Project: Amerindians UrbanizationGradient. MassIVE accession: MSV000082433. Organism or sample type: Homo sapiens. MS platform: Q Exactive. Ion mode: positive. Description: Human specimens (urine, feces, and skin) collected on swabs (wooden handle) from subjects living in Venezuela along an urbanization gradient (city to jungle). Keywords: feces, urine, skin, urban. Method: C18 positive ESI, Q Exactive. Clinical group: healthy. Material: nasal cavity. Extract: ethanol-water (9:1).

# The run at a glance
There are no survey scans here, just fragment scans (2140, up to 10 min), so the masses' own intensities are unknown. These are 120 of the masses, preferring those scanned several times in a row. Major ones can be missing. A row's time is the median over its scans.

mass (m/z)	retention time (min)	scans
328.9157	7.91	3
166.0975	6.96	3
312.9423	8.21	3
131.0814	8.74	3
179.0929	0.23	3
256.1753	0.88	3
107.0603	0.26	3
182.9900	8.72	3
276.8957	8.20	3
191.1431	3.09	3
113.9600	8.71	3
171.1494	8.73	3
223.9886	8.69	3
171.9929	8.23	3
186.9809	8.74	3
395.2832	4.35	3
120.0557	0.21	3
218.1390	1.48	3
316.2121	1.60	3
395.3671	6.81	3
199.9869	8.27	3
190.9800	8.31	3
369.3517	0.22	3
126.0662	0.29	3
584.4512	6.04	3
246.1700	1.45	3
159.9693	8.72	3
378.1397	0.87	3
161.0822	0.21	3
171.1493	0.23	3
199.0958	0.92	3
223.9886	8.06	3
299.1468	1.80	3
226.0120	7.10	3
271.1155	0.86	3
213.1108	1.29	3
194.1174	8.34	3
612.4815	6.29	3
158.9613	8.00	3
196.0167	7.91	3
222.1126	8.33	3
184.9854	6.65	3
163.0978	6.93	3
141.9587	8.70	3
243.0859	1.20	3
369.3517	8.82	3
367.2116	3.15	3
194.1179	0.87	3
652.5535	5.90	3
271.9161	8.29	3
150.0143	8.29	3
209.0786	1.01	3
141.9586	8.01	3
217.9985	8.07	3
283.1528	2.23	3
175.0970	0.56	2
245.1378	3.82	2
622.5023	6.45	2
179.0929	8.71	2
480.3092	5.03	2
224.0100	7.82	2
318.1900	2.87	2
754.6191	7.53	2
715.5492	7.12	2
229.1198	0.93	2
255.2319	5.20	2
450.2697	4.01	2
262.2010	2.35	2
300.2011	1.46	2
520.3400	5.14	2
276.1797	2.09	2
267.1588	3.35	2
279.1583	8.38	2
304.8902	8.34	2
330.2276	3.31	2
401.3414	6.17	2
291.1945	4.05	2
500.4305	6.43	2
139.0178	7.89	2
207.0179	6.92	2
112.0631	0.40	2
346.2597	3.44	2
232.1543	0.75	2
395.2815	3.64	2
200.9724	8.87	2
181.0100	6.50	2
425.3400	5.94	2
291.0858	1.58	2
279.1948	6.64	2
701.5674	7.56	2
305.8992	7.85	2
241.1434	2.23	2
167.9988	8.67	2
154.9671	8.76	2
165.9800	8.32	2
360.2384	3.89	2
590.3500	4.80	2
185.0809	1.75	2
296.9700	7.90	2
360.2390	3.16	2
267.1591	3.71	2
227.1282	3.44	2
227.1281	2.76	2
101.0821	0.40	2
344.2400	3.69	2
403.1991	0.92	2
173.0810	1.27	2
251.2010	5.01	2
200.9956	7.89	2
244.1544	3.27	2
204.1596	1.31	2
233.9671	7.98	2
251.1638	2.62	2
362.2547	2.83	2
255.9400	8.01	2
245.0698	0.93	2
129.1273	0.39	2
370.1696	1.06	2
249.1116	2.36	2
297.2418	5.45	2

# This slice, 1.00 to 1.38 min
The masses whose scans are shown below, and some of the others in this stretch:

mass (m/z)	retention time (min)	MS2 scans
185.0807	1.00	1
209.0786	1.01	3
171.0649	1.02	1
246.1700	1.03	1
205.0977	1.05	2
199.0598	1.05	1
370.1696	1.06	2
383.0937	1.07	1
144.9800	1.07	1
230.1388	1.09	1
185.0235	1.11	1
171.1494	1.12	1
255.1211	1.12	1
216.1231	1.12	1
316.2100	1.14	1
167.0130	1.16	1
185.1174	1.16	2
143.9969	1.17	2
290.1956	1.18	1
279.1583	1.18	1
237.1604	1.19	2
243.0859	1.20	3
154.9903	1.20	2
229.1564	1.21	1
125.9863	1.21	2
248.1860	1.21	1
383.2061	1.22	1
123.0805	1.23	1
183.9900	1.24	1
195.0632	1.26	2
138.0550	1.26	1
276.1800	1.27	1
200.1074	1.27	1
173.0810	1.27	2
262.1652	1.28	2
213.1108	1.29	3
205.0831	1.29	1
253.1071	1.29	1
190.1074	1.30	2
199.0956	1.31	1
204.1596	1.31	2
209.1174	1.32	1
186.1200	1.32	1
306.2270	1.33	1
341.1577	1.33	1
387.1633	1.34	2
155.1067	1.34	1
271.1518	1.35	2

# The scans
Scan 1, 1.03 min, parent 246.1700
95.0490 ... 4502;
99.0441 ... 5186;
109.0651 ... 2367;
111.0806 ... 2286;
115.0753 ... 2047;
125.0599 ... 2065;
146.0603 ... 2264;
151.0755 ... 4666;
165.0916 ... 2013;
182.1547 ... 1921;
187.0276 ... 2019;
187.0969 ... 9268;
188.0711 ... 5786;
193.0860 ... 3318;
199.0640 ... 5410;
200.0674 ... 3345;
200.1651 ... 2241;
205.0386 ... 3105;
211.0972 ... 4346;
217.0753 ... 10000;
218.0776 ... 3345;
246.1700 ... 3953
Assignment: Likely formula C12H24NO4 ([M]+, ion C12H24NO4+).

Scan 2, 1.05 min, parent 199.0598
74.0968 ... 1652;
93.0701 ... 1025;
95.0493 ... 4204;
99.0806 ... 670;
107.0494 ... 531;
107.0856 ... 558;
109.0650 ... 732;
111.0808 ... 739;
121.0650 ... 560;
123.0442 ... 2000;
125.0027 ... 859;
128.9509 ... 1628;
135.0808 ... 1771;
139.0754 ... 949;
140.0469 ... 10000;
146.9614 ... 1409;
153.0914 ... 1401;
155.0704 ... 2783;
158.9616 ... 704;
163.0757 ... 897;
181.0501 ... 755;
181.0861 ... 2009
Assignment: Tentatively Syringic acid, COc1cc(C(=O)O)cc(OC)c1O or a related isomer (C9H10O5, [M+H]+). (p = 0.51). Class: Benzene and substituted derivatives.
Structure candidates for C9H10O5 [M+H]+, most likely first:
- Syringic acid, COc1cc(C(=O)O)cc(OC)c1O: 0.16
- 3-Hydroxy-4,5-dimethoxybenzoic acid, COc1cc(C(=O)O)cc(O)c1OC: 0.16
- not listed: 0.68
Assigned peaks:
- 93.0701 C7H9+
- 95.0493 C6H7O+
- 99.0806 C6H11O+ (C3O4 lost)
- 107.0494 C7H7O+ (C2H4O4 lost)
- 109.0650 C7H9O+ (C2H2O4 lost)
- 111.0808 C7H11O+ (C2O4 lost)
- 121.0650 C8H9O+ (CH2O4 lost)
- 123.0442 C7H7O2+ (C2H4O3 lost)
- 140.0469 C7H8O3+•
- 155.0704 C8H11O3+ (CO2 lost)
- 181.0501 C9H9O4+ (H2O lost)

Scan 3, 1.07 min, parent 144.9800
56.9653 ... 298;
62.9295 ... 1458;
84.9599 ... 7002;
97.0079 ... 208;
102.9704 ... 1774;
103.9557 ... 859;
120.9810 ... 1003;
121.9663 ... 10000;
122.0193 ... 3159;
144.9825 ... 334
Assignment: Reads as inorganic or metal-containing ion. (p = 0.80)

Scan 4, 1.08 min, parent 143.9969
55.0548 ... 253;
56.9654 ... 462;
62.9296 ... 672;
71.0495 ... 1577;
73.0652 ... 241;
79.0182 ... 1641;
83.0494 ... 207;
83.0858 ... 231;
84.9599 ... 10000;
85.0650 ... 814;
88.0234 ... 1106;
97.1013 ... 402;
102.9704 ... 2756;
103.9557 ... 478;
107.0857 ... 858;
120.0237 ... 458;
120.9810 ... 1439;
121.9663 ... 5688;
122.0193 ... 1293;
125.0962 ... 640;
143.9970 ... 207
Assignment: Reads as inorganic or metal-containing ion. (p = 0.80)

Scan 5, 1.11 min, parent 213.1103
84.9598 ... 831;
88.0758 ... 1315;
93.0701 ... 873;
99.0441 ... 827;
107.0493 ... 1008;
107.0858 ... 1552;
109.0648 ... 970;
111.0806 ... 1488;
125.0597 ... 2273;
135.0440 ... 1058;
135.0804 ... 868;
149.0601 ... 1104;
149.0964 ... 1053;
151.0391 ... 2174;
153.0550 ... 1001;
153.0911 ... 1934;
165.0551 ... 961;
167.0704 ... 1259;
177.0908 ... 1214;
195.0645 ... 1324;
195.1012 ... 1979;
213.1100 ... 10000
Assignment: Best ion formula, uncertain: C9H18NaO4+. The call may need more than this one scan.

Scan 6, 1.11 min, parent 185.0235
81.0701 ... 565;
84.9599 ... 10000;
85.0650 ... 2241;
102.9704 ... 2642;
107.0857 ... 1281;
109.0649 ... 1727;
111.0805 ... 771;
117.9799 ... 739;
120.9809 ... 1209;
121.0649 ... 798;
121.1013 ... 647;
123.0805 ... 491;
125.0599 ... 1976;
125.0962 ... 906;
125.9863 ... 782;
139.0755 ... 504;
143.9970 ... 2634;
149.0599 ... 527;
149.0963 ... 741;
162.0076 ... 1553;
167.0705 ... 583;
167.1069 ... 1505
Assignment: Reads as calcium adduct ion (CaC6H8N3Na+). (p = 0.73)

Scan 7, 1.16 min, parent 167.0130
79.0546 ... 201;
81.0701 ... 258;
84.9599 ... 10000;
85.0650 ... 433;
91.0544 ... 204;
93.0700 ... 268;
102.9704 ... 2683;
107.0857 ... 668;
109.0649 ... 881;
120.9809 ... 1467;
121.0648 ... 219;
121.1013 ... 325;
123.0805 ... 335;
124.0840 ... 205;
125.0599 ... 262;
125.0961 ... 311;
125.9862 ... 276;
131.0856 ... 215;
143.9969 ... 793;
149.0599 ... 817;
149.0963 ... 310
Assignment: Reads as inorganic or metal-containing ion. (p = 0.80)

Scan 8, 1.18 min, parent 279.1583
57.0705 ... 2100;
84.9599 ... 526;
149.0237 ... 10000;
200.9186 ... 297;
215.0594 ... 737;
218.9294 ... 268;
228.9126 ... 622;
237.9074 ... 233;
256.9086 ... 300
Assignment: [M+H]+ of C16H22O4; probably Diisobutyl phthalate, CC(C)COC(=O)c1ccccc1C(=O)OCC(C)C or a near isomer. (p = 0.78). Class: Benzene and substituted derivatives.
Assigned peaks:
- 57.0705 C4H9+
- 149.0237 C8H5O3+

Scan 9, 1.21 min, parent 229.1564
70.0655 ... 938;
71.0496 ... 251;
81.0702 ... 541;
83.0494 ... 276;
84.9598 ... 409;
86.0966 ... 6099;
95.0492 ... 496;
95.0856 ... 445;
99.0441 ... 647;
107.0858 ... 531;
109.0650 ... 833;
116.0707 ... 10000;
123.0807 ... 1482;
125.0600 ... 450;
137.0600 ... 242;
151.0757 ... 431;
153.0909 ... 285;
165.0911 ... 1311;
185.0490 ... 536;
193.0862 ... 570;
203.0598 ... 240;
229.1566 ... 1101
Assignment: Small ions: 116.0707 C5H10NO2+, 109.0650 C7H9O+, 107.0858 C8H11+, 99.0441 C5H7O2+, 86.0966 C5H12N+, 81.0702 C6H9+, 70.0655 C4H8N+. No formula scored well. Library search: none.

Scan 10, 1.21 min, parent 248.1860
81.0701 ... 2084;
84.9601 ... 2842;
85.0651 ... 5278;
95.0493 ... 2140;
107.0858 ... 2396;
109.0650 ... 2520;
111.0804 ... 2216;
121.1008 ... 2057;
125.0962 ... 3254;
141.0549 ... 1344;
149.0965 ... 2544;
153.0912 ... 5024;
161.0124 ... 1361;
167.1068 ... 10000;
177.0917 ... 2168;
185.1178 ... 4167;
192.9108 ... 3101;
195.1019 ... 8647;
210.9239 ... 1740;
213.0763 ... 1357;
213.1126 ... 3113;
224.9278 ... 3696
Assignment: Likely formula C12H22O4 ([M+NH4]+, ion C12H26NO4+). (p = 0.88).
Assigned peaks:
- 81.0701 C6H9+
- 85.0651 C5H9O+
- 95.0493 C6H7O+
- 107.0858 C8H11+
- 109.0650 C7H9O+
- 111.0804 C7H11O+
- 149.0965 C10H13O+
- 153.0912 C9H13O2+
- 167.1068 C10H15O2+
- 185.1178 C10H17O3+

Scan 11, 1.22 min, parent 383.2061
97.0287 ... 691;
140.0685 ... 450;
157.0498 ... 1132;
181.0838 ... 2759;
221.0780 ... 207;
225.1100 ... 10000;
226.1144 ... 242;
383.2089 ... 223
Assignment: Small ions: 157.0498 C7H9O4+, 97.0287 C5H5O2+. No formula scored well. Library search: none.

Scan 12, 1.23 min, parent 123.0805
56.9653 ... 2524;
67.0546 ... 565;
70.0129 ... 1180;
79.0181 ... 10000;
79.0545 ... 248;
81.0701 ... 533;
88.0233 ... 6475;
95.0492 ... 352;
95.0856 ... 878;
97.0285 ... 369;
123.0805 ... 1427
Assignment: Likely formula C8H10O ([M+H]+, ion C8H11O+).

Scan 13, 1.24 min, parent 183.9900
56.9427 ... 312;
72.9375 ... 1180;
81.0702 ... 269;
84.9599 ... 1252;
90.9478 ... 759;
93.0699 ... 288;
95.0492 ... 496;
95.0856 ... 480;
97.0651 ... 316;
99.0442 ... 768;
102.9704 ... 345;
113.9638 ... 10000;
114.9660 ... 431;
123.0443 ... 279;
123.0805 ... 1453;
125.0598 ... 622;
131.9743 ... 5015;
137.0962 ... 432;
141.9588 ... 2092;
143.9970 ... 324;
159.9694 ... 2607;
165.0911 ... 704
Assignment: No formula scored well. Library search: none.

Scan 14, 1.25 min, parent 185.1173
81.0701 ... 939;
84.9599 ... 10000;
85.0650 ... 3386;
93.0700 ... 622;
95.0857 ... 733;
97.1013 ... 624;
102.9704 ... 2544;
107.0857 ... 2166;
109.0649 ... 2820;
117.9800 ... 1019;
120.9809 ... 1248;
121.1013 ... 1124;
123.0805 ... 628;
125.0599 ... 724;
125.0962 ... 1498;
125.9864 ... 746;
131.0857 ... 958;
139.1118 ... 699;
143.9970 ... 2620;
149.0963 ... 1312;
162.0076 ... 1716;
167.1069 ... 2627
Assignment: Likely formula C10H16O3 ([M+H]+, ion C10H17O3+). Some main peaks are unassigned, so the spectrum may be mixed.

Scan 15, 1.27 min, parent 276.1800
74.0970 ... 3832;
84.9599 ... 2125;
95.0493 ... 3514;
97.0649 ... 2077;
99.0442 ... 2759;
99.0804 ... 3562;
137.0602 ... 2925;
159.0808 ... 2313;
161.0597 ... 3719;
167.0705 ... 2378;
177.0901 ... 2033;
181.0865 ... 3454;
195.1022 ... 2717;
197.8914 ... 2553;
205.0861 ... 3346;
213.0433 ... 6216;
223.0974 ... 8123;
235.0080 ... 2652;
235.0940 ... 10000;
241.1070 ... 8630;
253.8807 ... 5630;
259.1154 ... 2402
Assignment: Composition C13H26NO5+; not identified further. This scan alone may not settle the call. Some main peaks are unassigned, so the spectrum may be mixed.

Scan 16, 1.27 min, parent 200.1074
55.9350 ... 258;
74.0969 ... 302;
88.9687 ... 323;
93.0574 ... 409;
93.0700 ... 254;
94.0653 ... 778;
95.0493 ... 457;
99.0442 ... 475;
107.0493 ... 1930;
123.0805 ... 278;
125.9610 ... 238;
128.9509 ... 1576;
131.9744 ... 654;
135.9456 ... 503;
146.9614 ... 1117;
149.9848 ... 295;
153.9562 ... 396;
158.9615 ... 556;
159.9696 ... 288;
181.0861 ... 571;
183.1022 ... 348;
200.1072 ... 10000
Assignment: Likely formula C13H13NO ([M+H]+, ion C13H14NO+).

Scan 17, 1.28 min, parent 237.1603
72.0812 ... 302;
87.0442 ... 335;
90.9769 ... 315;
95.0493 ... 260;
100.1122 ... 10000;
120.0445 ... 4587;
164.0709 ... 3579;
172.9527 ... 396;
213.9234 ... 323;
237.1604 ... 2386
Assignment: Likely Procaine, CCN(CC)CCOC(=O)c1ccc(N)cc1 (C13H20N2O2, [M+H]+). (p = 0.86). Class: Benzene and substituted derivatives.
Structure candidates for C13H20N2O2 [M+H]+, most likely first:
- Procaine, CCN(CC)CCOC(=O)c1ccc(N)cc1: 0.86
- Metabutethamine, CC(C)CNCCOC(=O)c1cccc(N)c1: 0.04
- not listed: 0.10
Assigned peaks:
- 100.1122 C6H14N+
- 120.0445 C7H6NO+ from *C(=O)c1ccc(N)cc1
- 164.0709 C9H10NO2+ from *CCOC(=O)c1ccc(N)cc1
- 237.1604 C13H21N2O2+ (precursor)

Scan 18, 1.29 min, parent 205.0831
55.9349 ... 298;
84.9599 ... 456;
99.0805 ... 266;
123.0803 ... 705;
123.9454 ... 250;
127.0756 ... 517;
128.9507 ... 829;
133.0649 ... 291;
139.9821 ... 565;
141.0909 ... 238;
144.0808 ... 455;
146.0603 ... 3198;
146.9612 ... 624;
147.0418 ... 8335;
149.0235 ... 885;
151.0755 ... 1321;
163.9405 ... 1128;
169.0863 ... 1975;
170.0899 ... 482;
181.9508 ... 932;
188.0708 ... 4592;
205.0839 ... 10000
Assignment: Best ion formula, uncertain: C10H14NaO3+. (p = 0.77).
Assigned peaks:
- 127.0756 C7H11O2+ (C3H3NaO lost)
- 147.0418 C7H8NaO2+ (C3H6O lost)
- 151.0755 C9H11O2+ (CH3NaO lost)
- 169.0863 C9H13O3+ (CHNa lost)
- 205.0839 C10H14NaO3+ (precursor)

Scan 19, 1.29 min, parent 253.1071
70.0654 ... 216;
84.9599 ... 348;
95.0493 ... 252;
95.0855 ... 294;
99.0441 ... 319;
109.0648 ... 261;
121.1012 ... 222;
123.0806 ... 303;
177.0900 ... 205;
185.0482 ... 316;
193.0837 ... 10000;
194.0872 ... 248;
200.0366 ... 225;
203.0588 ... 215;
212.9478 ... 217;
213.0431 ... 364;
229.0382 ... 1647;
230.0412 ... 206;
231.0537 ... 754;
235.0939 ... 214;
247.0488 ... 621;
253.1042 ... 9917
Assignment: Best ion formula, uncertain: C11H18NaO5+. (p = 0.74).
Assigned peaks:
- 193.0837 C9H14NaO3+ (C2H4O2 lost)
- 253.1042 C11H18NaO5+ (precursor)

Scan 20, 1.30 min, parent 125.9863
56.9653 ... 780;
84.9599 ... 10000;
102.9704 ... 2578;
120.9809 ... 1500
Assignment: Reads as calcium adduct ion (CaC3H4NO2+). (p = 0.65)

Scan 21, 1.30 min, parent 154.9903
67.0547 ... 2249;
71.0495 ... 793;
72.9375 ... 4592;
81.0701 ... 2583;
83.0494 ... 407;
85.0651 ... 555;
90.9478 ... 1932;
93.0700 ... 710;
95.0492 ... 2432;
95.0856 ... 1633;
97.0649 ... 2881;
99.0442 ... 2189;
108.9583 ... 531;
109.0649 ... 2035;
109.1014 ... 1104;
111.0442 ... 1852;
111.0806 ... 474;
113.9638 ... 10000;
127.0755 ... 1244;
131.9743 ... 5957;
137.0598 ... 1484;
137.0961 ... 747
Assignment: Reads as iron adduct ion (FeC4H7N2O+). (p = 0.89)

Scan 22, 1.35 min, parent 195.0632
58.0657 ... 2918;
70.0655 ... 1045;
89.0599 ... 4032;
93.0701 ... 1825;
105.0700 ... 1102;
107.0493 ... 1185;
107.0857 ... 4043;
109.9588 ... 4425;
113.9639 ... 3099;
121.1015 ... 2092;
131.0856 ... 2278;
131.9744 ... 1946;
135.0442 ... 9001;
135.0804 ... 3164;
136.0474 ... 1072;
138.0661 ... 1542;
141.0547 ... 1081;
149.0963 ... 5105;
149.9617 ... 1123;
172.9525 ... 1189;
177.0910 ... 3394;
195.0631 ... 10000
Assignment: Small ions: 141.0547 C7H9O3+, 138.0661 C6H8N3O+, 135.0804 C9H11O+, 93.0701 C7H9+, 89.0599 C4H9O2+, 58.0657 C3H8N+. No formula scored well. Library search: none.

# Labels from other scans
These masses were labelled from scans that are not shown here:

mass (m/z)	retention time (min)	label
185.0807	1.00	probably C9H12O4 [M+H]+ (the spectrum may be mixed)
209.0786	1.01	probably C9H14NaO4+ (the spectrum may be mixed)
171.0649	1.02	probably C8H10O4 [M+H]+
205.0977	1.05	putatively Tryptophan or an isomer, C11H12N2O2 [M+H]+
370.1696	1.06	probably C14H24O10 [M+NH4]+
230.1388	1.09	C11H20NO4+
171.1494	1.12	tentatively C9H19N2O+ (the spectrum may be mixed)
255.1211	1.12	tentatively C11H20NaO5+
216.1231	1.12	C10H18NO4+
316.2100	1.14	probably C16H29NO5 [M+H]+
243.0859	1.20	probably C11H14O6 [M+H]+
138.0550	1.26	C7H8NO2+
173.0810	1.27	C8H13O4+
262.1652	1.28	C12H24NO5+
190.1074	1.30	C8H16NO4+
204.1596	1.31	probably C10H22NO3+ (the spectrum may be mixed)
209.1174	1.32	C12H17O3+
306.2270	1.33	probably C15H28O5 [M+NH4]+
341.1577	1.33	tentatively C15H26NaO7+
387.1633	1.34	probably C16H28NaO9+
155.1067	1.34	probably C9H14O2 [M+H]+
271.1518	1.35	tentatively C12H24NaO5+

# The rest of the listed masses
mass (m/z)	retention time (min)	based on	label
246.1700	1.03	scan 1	probably C12H24NO4 [M]+
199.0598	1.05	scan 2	tentatively Syringic acid or an isomer, C9H10O5 [M+H]+
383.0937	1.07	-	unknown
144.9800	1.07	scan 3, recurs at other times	probably an inorganic or metal-containing ion (perhaps background, or a peak's tail)
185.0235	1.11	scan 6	probably a calcium adduct ion
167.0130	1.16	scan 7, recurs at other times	probably an inorganic or metal-containing ion (perhaps background, or a peak's tail)
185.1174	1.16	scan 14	probably C10H16O3 [M+H]+ (the spectrum may be mixed)
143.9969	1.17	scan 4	probably an inorganic or metal-containing ion
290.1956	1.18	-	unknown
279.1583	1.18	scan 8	likely Diisobutyl phthalate or an isomer, C16H22O4 [M+H]+, usually a lab contaminant
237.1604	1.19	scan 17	likely Procaine, C13H20N2O2 [M+H]+
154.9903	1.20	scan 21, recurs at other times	probably an iron adduct ion (perhaps background, or a peak's tail)
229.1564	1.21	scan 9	unknown
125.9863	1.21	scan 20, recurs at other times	probably a calcium adduct ion (perhaps background, or a peak's tail)
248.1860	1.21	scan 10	probably C12H22O4 [M+NH4]+
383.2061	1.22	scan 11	unknown
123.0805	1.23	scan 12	probably C8H10O [M+H]+
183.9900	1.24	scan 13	unknown
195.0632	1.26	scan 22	unknown
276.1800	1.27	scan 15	probably C13H26NO5+ (the spectrum may be mixed)
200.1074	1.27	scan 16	probably C13H13NO [M+H]+
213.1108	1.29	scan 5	tentatively C9H18NaO4+
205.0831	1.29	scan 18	tentatively C10H14NaO3+
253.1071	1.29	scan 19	tentatively C11H18NaO5+
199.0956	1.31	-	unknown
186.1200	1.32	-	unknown